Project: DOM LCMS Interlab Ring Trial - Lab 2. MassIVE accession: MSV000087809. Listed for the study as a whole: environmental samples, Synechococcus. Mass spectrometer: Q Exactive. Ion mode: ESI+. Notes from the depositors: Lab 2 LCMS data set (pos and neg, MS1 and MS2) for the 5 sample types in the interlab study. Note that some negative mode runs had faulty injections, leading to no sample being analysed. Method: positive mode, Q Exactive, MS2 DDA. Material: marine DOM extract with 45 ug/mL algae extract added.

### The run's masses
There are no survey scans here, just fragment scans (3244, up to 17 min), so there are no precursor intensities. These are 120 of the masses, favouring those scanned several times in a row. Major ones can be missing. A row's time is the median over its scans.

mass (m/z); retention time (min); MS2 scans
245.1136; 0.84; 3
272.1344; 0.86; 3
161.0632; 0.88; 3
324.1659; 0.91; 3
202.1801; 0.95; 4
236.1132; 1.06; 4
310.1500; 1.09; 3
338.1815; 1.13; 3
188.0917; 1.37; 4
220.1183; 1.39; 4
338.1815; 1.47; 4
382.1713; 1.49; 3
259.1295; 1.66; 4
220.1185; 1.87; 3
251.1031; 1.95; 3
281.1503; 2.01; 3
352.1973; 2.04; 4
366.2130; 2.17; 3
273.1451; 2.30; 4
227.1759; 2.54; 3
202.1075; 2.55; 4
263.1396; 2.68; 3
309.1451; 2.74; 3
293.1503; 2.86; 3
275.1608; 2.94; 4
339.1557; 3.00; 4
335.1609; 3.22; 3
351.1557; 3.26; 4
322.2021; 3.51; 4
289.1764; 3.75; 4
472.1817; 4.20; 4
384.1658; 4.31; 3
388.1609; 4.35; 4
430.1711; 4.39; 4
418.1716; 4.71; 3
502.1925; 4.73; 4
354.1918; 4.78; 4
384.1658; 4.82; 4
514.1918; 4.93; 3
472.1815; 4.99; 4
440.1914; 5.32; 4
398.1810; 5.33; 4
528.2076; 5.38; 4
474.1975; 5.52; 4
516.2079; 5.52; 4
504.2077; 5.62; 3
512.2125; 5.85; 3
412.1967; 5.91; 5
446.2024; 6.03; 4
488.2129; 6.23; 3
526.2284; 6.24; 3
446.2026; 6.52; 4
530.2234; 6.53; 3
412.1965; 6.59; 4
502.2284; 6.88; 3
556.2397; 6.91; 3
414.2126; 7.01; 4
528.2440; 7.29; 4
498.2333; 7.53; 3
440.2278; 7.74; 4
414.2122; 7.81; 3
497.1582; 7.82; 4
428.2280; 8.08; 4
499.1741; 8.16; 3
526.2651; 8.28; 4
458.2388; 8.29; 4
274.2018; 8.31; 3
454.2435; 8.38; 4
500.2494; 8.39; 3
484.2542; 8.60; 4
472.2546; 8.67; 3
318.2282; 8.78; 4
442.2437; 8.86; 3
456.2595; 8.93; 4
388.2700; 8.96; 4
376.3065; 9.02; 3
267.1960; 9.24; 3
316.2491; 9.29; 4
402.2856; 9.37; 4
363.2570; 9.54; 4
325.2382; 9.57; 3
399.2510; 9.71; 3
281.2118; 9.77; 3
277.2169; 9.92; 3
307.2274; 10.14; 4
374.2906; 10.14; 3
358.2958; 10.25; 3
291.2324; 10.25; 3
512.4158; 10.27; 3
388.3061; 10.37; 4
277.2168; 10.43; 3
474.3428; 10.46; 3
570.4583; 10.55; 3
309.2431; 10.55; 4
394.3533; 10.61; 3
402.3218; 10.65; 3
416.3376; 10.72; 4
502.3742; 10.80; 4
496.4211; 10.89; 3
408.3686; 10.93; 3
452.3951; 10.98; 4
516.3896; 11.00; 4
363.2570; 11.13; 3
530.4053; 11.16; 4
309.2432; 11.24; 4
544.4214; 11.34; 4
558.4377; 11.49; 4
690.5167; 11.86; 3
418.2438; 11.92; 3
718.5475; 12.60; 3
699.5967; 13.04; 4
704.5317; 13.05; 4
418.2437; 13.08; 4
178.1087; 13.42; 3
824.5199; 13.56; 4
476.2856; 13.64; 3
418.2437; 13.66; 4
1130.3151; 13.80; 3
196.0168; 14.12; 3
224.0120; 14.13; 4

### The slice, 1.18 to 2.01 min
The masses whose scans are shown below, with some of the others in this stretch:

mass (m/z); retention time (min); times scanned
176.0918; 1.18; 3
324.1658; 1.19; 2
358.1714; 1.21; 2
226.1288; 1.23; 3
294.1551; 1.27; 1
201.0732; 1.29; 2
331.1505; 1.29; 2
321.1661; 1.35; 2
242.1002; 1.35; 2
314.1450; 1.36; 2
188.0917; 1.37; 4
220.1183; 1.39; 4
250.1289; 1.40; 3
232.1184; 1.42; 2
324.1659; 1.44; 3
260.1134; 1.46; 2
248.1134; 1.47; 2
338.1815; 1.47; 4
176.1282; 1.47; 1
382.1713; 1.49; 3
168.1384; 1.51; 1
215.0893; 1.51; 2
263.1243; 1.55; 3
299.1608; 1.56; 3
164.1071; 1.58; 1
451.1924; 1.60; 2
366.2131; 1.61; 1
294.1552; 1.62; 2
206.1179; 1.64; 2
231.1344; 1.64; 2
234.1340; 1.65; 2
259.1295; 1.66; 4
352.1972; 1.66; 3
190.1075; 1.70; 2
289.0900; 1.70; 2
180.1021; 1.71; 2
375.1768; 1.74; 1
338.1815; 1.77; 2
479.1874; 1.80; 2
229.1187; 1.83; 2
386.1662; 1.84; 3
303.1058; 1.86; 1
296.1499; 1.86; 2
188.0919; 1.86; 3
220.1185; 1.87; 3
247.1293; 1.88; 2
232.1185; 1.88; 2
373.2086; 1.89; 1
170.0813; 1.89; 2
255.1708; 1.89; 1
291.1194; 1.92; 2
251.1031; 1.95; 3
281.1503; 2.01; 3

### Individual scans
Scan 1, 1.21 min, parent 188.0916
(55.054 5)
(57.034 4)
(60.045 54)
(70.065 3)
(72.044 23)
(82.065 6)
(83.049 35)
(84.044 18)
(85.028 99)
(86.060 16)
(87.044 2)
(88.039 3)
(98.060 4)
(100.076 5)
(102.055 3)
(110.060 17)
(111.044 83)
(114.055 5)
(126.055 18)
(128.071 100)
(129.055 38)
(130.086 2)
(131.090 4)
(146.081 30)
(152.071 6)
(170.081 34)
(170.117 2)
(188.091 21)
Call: Composition C8H14NO4+; not identified further. Class: Organooxygen compounds. This scan alone may not settle the call.
Peaks: 188.091 = C8H14NO4+ (precursor); 170.081 = C8H12NO3+; 152.071 = C8H10NO2+; 146.081 = C6H12NO3+; 129.055 = C6H9O3+; 128.071 = C6H10NO2+; 126.055 = C6H8NO2+; 114.055 = C5H8NO2+; 111.044 = C6H7O2+; 110.060 = C6H8NO+; 100.076 = C5H10NO+; 98.060 = C5H8NO+; 86.060 = C4H8NO+; 85.028 = C4H5O2+; 84.044 = C4H6NO+; 83.049 = C5H7O+; 82.065 = C5H8N+; 72.044 = C3H6NO+; 60.045 = C2H6NO+; 57.034 = C3H5O+; 55.054 = C4H7+

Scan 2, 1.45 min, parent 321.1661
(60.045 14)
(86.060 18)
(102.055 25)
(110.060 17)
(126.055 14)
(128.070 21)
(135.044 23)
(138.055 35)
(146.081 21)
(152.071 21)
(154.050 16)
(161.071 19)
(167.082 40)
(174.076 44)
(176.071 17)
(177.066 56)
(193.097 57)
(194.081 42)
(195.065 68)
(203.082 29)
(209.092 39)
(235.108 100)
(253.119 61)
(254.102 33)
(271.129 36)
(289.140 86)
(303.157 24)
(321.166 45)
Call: Ion C13H25N2O7+, likely [M+H]+ of C13H24N2O7; structure open.
Peaks: 321.166 = C13H25N2O7+ (precursor); 289.140 = C12H21N2O6+; 271.129 = C12H19N2O5+; 254.102 = C12H16NO5+; 253.119 = C12H17N2O4+; 235.108 = C12H15N2O3+; 209.092 = C10H13N2O3+; 203.082 = C11H11N2O2+; 195.065 = C10H11O4+; 194.081 = C10H12NO3+; 193.097 = C10H13N2O2+; 176.071 = C10H10NO2+; 174.076 = C7H12NO4+; 167.082 = C8H11N2O2+; 161.071 = C9H9N2O+; 154.050 = C7H8NO3+; 152.071 = C8H10NO2+; 146.081 = C6H12NO3+; 138.055 = C7H8NO2+; 135.044 = C8H7O2+; 128.070 = C6H10NO2+; 126.055 = C6H8NO2+; 110.060 = C6H8NO+; 102.055 = C4H8NO2+; 86.060 = C4H8NO+; 60.045 = C2H6NO+

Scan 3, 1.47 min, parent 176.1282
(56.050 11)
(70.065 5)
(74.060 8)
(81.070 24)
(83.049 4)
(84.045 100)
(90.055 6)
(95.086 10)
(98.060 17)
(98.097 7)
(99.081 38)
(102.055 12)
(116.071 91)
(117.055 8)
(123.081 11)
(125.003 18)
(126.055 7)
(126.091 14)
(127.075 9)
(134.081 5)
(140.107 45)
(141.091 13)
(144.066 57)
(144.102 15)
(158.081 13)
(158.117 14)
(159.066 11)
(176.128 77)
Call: Ion C8H18NO3+, likely [M+H]+ of C8H17NO3; structure open.
Peaks: 176.128 = C8H18NO3+ (precursor); 158.117 = C8H16NO2+; 144.102 = C7H14NO2+; 141.091 = C8H13O2+; 140.107 = C8H14NO+; 134.081 = C5H12NO3+; 127.075 = C7H11O2+; 126.091 = C7H12NO+; 117.055 = C5H9O3+; 116.071 = C5H10NO2+; 102.055 = C4H8NO2+; 99.081 = C6H11O+; 98.097 = C6H12N+; 98.060 = C5H8NO+; 95.086 = C7H11+; 90.055 = C3H8NO2+; 84.045 = C4H6NO+; 83.049 = C5H7O+; 81.070 = C6H9+; 74.060 = C3H8NO+; 70.065 = C4H8N+; 56.050 = C3H6N+

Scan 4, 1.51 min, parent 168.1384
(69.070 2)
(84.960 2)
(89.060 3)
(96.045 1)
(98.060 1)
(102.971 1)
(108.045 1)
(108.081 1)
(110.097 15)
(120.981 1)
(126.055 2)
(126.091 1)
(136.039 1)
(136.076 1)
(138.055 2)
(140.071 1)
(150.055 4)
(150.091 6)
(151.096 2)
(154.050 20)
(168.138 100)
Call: Ion formula probably C10H18NO+.

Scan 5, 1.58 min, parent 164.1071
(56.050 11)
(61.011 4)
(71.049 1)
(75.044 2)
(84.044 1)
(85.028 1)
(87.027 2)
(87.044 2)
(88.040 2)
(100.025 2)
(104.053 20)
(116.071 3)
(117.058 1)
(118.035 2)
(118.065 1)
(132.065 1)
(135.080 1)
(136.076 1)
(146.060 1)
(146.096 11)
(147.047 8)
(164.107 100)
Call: Ion C10H14NO+, likely [M+H]+ of C10H13NO; structure open.

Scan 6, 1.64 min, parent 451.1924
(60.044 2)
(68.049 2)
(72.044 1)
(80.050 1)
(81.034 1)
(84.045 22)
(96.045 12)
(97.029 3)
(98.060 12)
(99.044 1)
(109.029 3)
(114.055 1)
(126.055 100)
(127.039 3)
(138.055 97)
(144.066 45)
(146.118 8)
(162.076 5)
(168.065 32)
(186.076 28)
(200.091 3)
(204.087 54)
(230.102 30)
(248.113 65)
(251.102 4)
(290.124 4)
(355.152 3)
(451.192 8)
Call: Ion formula probably C18H31N2O11+.
Peaks: 451.192 = C18H31N2O11+ (precursor); 248.113 = C10H18NO6+; 230.102 = C10H16NO5+; 204.087 = C8H14NO5+; 186.076 = C8H12NO4+; 168.065 = C8H10NO3+; 162.076 = C6H12NO4+; 146.118 = C7H16NO2+; 144.066 = C6H10NO3+; 138.055 = C7H8NO2+; 126.055 = C6H8NO2+; 98.060 = C5H8NO+; 96.045 = C5H6NO+; 84.045 = C4H6NO+

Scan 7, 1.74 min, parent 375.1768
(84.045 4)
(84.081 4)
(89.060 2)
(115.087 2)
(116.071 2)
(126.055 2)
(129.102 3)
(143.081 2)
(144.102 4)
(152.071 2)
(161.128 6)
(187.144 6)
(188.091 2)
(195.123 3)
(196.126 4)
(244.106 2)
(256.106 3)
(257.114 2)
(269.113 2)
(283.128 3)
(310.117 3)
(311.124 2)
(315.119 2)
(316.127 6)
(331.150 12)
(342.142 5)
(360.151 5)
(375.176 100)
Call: Ion C16H27N2O8+, likely [M+H]+ of C16H26N2O8; structure open. This scan alone may not settle the call.
Peaks: 375.176 = C16H27N2O8+ (precursor); 360.151 = C15H24N2O8+•; 342.142 = C15H22N2O7+•; 331.150 = C14H23N2O7+; 316.127 = C13H20N2O7+•; 315.119 = C13H19N2O7+; 311.124 = C14H19N2O6+; 310.117 = C14H18N2O6+•; 269.113 = C12H17N2O5+; 257.114 = C11H17N2O5+; 256.106 = C11H16N2O5+•; 244.106 = C10H16N2O5+•; 195.123 = C8H19O5+; 188.091 = C8H14NO4+; 187.144 = C9H19N2O2+; 161.128 = C7H17N2O2+; 152.071 = C8H10NO2+; 144.102 = C7H14NO2+; 143.081 = C6H11N2O2+; 129.102 = C6H13N2O+; 126.055 = C6H8NO2+; 116.071 = C5H10NO2+; 115.087 = C5H11N2O+; 89.060 = C4H9O2+; 84.081 = C5H10N+; 84.045 = C4H6NO+

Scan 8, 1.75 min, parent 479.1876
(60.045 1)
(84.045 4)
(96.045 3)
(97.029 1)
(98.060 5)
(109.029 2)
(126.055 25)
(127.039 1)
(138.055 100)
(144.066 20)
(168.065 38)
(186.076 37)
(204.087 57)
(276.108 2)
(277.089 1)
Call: [M+H-H2O]+ of C19H32N2O13; probably (NAG)(NAM)-None, CC(=O)NC1C(OC2C(CO)OC(O)C(NC(C)=O)C2OC(C)C(=O)O)OC(CO)C(O)C1O or a near isomer. Class: Organooxygen compounds.
Ranked candidates: (NAG)(NAM)-None, CC(=O)NC1C(OC2C(CO)OC(O)C(NC(C)=O)C2OC(C)C(=O)O)OC(CO)C(O)C1O as [M+H-H2O]+ 0.48; (NAG)(anNAM)-None, CC(=O)NC1C(OC2C3COC(O3)C(NC(C)=O)C2OC(C)C(=O)O)OC(CO)C(O)C1O as [M+H]+ 0.07; beta-MurNAc-(1->4)-GlcpNAc, CC(=O)NC1C(O)OC(CO)C(OC2OC(CO)C(O)C(OC(C)C(=O)O)C2NC(C)=O)C1O as [M+H-H2O]+ 0.07; CC(=O)NC1C(OC(=O)C(C)OC2C(O)C(CO)OC(O)C2NC(C)=O)OC(CO)C(O)C1O as [M+H-H2O]+ 0.03; other 0.35
Peaks: 204.087 = C8H14NO5+; 186.076 = C8H12NO4+; 168.065 = C8H10NO3+; 144.066 = C6H10NO3+; 138.055 = C7H8NO2+; 126.055 = C6H8NO2+; 98.060 = C5H8NO+

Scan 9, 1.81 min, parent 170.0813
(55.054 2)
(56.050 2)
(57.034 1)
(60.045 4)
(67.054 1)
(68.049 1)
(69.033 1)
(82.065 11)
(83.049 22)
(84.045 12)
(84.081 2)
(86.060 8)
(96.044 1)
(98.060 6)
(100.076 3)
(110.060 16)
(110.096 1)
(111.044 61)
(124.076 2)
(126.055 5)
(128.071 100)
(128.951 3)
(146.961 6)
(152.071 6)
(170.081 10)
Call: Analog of 2-Acetamidophenol (CC(=O)Nc1ccccc1O); mass difference +18.0106, +H2O. That gives C8H12NO3+. Suggests water added: a hydrated form, or a less dehydrated ion of the same compound. The scaffold is a hypothesis.
Peaks: 170.081 = C8H12NO3+ (precursor); 152.071 = C8H10NO2+; 128.071 = C6H10NO2+; 111.044 = C6H7O2+; 110.060 = C6H8NO+; 100.076 = C5H10NO+; 98.060 = C5H8NO+; 83.049 = C5H7O+; 82.065 = C5H8N+; 67.054 = C5H7+

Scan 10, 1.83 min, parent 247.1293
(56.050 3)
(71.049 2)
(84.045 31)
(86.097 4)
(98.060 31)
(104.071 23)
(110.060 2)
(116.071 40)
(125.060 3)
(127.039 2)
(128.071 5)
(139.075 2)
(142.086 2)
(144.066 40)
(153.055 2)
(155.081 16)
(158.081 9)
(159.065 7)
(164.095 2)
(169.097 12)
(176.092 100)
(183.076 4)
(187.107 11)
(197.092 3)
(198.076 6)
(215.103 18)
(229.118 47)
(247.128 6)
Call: Ion C10H19N2O5+, likely [M+H]+ of C10H18N2O5; structure open. Class: Carboxylic acids and derivatives.
Peaks: 247.128 = C10H19N2O5+ (precursor); 229.118 = C10H17N2O4+; 215.103 = C9H15N2O4+; 198.076 = C9H12NO4+; 187.107 = C8H15N2O3+; 183.076 = C8H11N2O3+; 176.092 = C7H14NO4+; 169.097 = C8H13N2O2+; 159.065 = C7H11O4+; 158.081 = C7H12NO3+; 155.081 = C7H11N2O2+; 144.066 = C6H10NO3+; 128.071 = C6H10NO2+; 116.071 = C5H10NO2+; 104.071 = C4H10NO2+; 98.060 = C5H8NO+; 84.045 = C4H6NO+

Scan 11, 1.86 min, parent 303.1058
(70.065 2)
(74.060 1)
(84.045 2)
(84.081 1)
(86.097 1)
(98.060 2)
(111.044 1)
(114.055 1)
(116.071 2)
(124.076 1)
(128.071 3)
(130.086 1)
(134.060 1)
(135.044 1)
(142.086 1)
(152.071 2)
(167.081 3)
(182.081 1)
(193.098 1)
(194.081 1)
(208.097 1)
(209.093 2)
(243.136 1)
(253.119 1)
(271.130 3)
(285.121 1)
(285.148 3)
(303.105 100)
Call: Fragments with one fitting formula: 167.081 C8H11N2O2+, 152.071 C8H10NO2+, 142.086 C7H12NO2+, 130.086 C6H12NO2+, 128.071 C6H10NO2+, 124.076 C7H10NO+, 116.071 C5H10NO2+, 114.055 C5H8NO2+, 111.044 C6H7O2+, 98.060 C5H8NO+, 86.097 C5H12N+, 84.081 C5H10N+, 84.045 C4H6NO+, 74.060 C3H8NO+, 70.065 C4H8N+. Often a marker: 86.097 (leucine or isoleucine immonium), 84.081 (lysine or pipecolate immonium), 84.045 (glutamate or glutamine fragment); isomers are possible.

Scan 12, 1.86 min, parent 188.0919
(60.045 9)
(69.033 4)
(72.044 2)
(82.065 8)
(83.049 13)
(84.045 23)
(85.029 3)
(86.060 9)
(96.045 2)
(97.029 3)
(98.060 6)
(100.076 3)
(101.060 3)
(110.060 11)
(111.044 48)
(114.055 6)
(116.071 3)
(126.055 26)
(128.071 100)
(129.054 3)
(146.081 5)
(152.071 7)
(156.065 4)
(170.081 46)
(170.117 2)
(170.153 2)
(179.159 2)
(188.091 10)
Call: Composition C8H14NO4+; not identified further. Class: Organooxygen compounds. May be an in-source fragment.
Peaks: 188.091 = C8H14NO4+ (precursor); 170.081 = C8H12NO3+; 152.071 = C8H10NO2+; 146.081 = C6H12NO3+; 128.071 = C6H10NO2+; 126.055 = C6H8NO2+; 114.055 = C5H8NO2+; 111.044 = C6H7O2+; 110.060 = C6H8NO+; 98.060 = C5H8NO+; 86.060 = C4H8NO+; 84.045 = C4H6NO+; 83.049 = C5H7O+; 82.065 = C5H8N+; 60.045 = C2H6NO+

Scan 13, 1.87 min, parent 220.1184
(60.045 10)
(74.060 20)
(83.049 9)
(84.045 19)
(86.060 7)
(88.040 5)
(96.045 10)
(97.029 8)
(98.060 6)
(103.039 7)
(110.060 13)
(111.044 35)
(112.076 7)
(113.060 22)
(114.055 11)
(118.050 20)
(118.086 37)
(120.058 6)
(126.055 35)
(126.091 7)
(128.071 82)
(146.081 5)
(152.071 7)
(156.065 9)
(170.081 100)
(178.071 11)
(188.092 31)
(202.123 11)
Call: Ion C9H18NO5+, likely [M+H]+ of C9H17NO5; structure open. Class: Organooxygen compounds.
Peaks: 188.092 = C8H14NO4+; 178.071 = C6H12NO5+; 170.081 = C8H12NO3+; 156.065 = C7H10NO3+; 152.071 = C8H10NO2+; 146.081 = C6H12NO3+; 128.071 = C6H10NO2+; 126.091 = C7H12NO+; 126.055 = C6H8NO2+; 118.086 = C5H12NO2+; 118.050 = C4H8NO3+; 114.055 = C5H8NO2+; 113.060 = C6H9O2+; 112.076 = C6H10NO+; 111.044 = C6H7O2+; 110.060 = C6H8NO+; 103.039 = C4H7O3+; 98.060 = C5H8NO+; 97.029 = C5H5O2+; 96.045 = C5H6NO+; 88.040 = C3H6NO2+; 86.060 = C4H8NO+; 84.045 = C4H6NO+; 83.049 = C5H7O+; 74.060 = C3H8NO+; 60.045 = C2H6NO+

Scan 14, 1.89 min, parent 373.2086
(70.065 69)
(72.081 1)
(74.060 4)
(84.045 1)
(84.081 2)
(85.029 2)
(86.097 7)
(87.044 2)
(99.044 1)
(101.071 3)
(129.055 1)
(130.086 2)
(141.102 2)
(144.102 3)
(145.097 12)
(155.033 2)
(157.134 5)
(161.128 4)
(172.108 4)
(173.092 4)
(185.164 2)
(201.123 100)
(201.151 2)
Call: Ion C16H29N4O6+, likely [M+H]+ of C16H28N4O6; structure open.
Ranked candidates for C16H28N4O6 [M+H]+: CC(NC(=O)C(N)C(C)O)C(=O)N1CCCC1C(=O)NC(C)(C)C(=O)O (in silico) 0.13; CC(NC(=O)C(N)C(C)O)C(=O)N1CCCC1C(=O)NCCCC(=O)O (in silico) 0.03; other 0.84
Peaks: 201.123 = C9H17N2O3+; 173.092 = C7H13N2O3+; 172.108 = C7H14N3O2+; 157.134 = C8H17N2O+; 145.097 = C6H13N2O2+; 86.097 = C5H12N+; 70.065 = C4H8N+

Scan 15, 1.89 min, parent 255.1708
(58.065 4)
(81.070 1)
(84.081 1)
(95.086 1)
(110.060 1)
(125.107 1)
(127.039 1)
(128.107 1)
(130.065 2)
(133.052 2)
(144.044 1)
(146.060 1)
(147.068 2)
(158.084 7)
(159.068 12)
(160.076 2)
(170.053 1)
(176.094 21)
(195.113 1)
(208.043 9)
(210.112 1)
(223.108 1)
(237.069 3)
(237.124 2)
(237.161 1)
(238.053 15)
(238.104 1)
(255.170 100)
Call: Fragments with one fitting formula: 125.107 C7H13N2+, 84.081 C5H10N+, 58.065 C3H8N+.

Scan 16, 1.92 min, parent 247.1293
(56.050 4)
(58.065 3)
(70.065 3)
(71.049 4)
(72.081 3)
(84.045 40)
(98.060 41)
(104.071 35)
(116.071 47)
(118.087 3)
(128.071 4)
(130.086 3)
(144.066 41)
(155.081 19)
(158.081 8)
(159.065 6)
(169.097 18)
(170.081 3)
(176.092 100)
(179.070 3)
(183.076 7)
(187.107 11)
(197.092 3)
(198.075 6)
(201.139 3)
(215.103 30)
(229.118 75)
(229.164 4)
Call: Ion C10H19N2O5+, likely [M+H]+ of C10H18N2O5; structure open. Class: Carboxylic acids and derivatives.
Peaks: 229.118 = C10H17N2O4+; 215.103 = C9H15N2O4+; 198.075 = C9H12NO4+; 187.107 = C8H15N2O3+; 183.076 = C8H11N2O3+; 176.092 = C7H14NO4+; 169.097 = C8H13N2O2+; 159.065 = C7H11O4+; 158.081 = C7H12NO3+; 155.081 = C7H11N2O2+; 144.066 = C6H10NO3+; 116.071 = C5H10NO2+; 104.071 = C4H10NO2+; 98.060 = C5H8NO+; 84.045 = C4H6NO+; 56.050 = C3H6N+

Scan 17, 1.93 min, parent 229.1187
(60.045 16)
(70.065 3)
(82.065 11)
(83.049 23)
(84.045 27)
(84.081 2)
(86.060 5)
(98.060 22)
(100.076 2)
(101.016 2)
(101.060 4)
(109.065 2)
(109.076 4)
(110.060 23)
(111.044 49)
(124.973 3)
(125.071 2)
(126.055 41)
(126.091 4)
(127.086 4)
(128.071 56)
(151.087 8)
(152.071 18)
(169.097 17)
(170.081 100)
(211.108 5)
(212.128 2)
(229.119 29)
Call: Composition C10H17N2O4+; not identified further.
Peaks: 229.119 = C10H17N2O4+ (precursor); 211.108 = C10H15N2O3+; 170.081 = C8H12NO3+; 169.097 = C8H13N2O2+; 152.071 = C8H10NO2+; 151.087 = C8H11N2O+; 128.071 = C6H10NO2+; 126.091 = C7H12NO+; 126.055 = C6H8NO2+; 111.044 = C6H7O2+; 110.060 = C6H8NO+; 98.060 = C5H8NO+; 86.060 = C4H8NO+; 84.045 = C4H6NO+; 83.049 = C5H7O+; 82.065 = C5H8N+; 60.045 = C2H6NO+

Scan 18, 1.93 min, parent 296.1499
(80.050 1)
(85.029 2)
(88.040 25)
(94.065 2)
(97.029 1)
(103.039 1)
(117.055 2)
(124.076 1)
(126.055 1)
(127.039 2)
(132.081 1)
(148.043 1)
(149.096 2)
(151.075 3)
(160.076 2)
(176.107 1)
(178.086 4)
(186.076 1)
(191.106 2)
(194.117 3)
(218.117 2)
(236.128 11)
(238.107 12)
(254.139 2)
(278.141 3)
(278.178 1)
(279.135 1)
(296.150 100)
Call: Ion C15H22NO5+, likely [M+H]+ of C15H21NO5; structure open.
Peaks: 296.150 = C15H22NO5+ (precursor); 254.139 = C13H20NO4+; 238.107 = C12H16NO4+; 236.128 = C13H18NO3+; 218.117 = C13H16NO2+; 194.117 = C11H16NO2+; 191.106 = C12H15O2+; 186.076 = C8H12NO4+; 178.086 = C10H12NO2+; 176.107 = C11H14NO+; 160.076 = C10H10NO+; 151.075 = C9H11O2+; 149.096 = C10H13O+; 132.081 = C9H10N+; 127.039 = C6H7O3+; 126.055 = C6H8NO2+; 124.076 = C7H10NO+; 117.055 = C5H9O3+; 103.039 = C4H7O3+; 97.029 = C5H5O2+; 94.065 = C6H8N+; 88.040 = C3H6NO2+; 85.029 = C4H5O2+; 80.050 = C5H6N+

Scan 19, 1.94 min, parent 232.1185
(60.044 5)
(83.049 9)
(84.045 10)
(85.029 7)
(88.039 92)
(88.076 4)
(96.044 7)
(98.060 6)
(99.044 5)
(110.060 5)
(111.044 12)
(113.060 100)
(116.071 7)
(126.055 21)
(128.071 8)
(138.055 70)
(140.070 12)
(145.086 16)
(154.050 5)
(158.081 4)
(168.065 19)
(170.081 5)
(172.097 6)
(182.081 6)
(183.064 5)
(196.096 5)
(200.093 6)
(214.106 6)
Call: Composition C10H18NO5+; not identified further.
Peaks: 200.093 = C9H14NO4+; 196.096 = C10H14NO3+; 183.064 = C9H11O4+; 182.081 = C9H12NO3+; 172.097 = C8H14NO3+; 170.081 = C8H12NO3+; 168.065 = C8H10NO3+; 158.081 = C7H12NO3+; 154.050 = C7H8NO3+; 145.086 = C7H13O3+; 140.070 = C7H10NO2+; 138.055 = C7H8NO2+; 128.071 = C6H10NO2+; 126.055 = C6H8NO2+; 116.071 = C5H10NO2+; 113.060 = C6H9O2+; 111.044 = C6H7O2+; 110.060 = C6H8NO+; 99.044 = C5H7O2+; 98.060 = C5H8NO+; 96.044 = C5H6NO+; 88.076 = C4H10NO+; 88.039 = C3H6NO2+; 85.029 = C4H5O2+; 84.045 = C4H6NO+; 83.049 = C5H7O+; 60.044 = C2H6NO+

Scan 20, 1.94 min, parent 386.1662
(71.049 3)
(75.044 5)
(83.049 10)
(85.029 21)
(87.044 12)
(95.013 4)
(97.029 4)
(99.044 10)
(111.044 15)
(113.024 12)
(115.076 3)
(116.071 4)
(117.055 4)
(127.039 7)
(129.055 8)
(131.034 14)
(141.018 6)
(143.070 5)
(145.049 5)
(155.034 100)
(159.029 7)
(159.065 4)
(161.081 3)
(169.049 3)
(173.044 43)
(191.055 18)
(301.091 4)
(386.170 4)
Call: Ion C14H28NO11+, likely [M+NH4]+ of C14H24O11; structure open. Class: Organooxygen compounds.
Peaks: 386.170 = C14H28NO11+ (precursor); 191.055 = C7H11O6+; 173.044 = C7H9O5+; 159.065 = C7H11O4+; 159.029 = C6H7O5+; 155.034 = C7H7O4+; 145.049 = C6H9O4+; 143.070 = C7H11O3+; 141.018 = C6H5O4+; 131.034 = C5H7O4+; 129.055 = C6H9O3+; 127.039 = C6H7O3+; 117.055 = C5H9O3+; 113.024 = C5H5O3+; 111.044 = C6H7O2+; 99.044 = C5H7O2+; 87.044 = C4H7O2+; 85.029 = C4H5O2+; 83.049 = C5H7O+; 75.044 = C3H7O2+

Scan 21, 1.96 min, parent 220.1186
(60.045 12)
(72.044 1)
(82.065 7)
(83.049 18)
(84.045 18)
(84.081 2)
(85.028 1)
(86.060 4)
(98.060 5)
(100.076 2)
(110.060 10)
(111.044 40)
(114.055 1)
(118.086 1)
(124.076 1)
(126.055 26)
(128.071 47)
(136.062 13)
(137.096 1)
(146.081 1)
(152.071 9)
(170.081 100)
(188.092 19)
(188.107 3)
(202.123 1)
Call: Ion C9H18NO5+, likely [M+H]+ of C9H17NO5; structure open. Class: Organooxygen compounds.
Peaks: 188.092 = C8H14NO4+; 170.081 = C8H12NO3+; 152.071 = C8H10NO2+; 128.071 = C6H10NO2+; 126.055 = C6H8NO2+; 111.044 = C6H7O2+; 110.060 = C6H8NO+; 98.060 = C5H8NO+; 86.060 = C4H8NO+; 84.045 = C4H6NO+; 83.049 = C5H7O+; 82.065 = C5H8N+; 60.045 = C2H6NO+

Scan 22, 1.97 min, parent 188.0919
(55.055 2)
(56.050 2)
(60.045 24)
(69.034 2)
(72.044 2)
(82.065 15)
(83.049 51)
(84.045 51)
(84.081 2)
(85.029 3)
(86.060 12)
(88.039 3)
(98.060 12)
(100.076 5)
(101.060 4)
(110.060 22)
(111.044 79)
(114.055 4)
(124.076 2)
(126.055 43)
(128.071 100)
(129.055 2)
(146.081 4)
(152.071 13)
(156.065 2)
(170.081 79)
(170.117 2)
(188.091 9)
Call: Composition C8H14NO4+; not identified further. Class: Organooxygen compounds. May be an in-source fragment.
Peaks: 188.091 = C8H14NO4+ (precursor); 170.081 = C8H12NO3+; 152.071 = C8H10NO2+; 128.071 = C6H10NO2+; 126.055 = C6H8NO2+; 111.044 = C6H7O2+; 110.060 = C6H8NO+; 101.060 = C5H9O2+; 100.076 = C5H10NO+; 98.060 = C5H8NO+; 86.060 = C4H8NO+; 84.045 = C4H6NO+; 83.049 = C5H7O+; 82.065 = C5H8N+; 60.045 = C2H6NO+

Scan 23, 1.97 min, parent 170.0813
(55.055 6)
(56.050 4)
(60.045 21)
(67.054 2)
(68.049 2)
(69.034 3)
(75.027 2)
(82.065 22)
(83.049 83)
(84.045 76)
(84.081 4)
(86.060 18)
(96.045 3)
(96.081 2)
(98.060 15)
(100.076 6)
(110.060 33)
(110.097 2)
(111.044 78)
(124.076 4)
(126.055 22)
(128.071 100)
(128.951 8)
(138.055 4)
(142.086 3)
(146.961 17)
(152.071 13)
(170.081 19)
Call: Composition C8H12NO3+; not identified further. May be an in-source fragment.
Peaks: 170.081 = C8H12NO3+ (precursor); 152.071 = C8H10NO2+; 128.071 = C6H10NO2+; 126.055 = C6H8NO2+; 111.044 = C6H7O2+; 110.060 = C6H8NO+; 100.076 = C5H10NO+; 98.060 = C5H8NO+; 86.060 = C4H8NO+; 84.045 = C4H6NO+; 83.049 = C5H7O+; 82.065 = C5H8N+; 60.045 = C2H6NO+; 55.055 = C4H7+

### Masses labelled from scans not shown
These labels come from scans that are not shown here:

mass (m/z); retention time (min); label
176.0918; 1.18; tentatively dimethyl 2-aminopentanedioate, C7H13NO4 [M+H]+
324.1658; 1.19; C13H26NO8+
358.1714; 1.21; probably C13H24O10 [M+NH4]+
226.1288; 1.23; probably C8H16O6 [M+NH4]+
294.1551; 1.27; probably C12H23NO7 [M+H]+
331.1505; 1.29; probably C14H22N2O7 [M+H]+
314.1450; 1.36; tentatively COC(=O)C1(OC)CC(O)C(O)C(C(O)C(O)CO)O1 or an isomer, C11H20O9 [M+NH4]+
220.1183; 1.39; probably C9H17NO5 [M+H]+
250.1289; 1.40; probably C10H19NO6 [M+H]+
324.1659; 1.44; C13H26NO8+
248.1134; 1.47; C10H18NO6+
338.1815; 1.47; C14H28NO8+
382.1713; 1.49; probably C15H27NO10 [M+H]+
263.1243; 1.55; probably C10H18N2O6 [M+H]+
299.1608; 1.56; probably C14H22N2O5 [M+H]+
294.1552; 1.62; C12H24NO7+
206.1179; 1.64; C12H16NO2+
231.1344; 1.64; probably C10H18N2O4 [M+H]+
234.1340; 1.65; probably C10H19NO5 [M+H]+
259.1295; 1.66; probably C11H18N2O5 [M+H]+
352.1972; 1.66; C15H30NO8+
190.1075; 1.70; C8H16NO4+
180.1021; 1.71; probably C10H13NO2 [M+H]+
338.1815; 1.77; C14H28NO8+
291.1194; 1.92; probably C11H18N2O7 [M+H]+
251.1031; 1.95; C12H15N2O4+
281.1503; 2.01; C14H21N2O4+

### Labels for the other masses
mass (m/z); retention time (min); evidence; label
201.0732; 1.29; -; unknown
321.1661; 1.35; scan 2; probably C13H24N2O7 [M+H]+
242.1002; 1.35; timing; probably [M+Na]+ of the molecule that gives 220.1183 (C9H17NO5)
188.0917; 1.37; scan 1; probably C8H14NO4+
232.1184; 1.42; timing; probably [M+H-H2O]+ of the molecule that gives 250.1289 (C10H19NO6)
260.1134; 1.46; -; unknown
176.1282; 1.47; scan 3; probably C8H17NO3 [M+H]+
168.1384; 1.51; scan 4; tentatively C10H18NO+
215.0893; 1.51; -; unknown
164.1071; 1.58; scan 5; probably C10H13NO [M+H]+
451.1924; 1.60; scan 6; tentatively C18H31N2O11+
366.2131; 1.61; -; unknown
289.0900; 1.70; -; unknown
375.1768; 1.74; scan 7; probably C16H26N2O8 [M+H]+
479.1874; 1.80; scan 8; likely (NAG)(NAM)-None or an isomer, C19H32N2O13 [M+H-H2O]+
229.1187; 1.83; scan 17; C10H17N2O4+
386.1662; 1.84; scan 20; probably C14H24O11 [M+NH4]+
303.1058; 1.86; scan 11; unknown
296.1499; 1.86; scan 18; probably C15H21NO5 [M+H]+
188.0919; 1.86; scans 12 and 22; C8H14NO4+
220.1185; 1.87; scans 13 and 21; probably C9H17NO5 [M+H]+
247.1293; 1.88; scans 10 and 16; probably C10H18N2O5 [M+H]+
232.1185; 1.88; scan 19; C10H18NO5+
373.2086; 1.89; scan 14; probably C16H28N4O6 [M+H]+
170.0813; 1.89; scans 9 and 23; C8H12NO3+
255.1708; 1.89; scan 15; unknown

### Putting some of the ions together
- At 1.39 min, 2 masses probably come from one molecule, C9H17NO5: 220.1183 [M+H]+ and 242.1002 [M+Na]+.
- At 1.40 min, 2 masses probably come from one molecule, C10H19NO6: 250.1289 [M+H]+ and 232.1184 [M+H-H2O]+.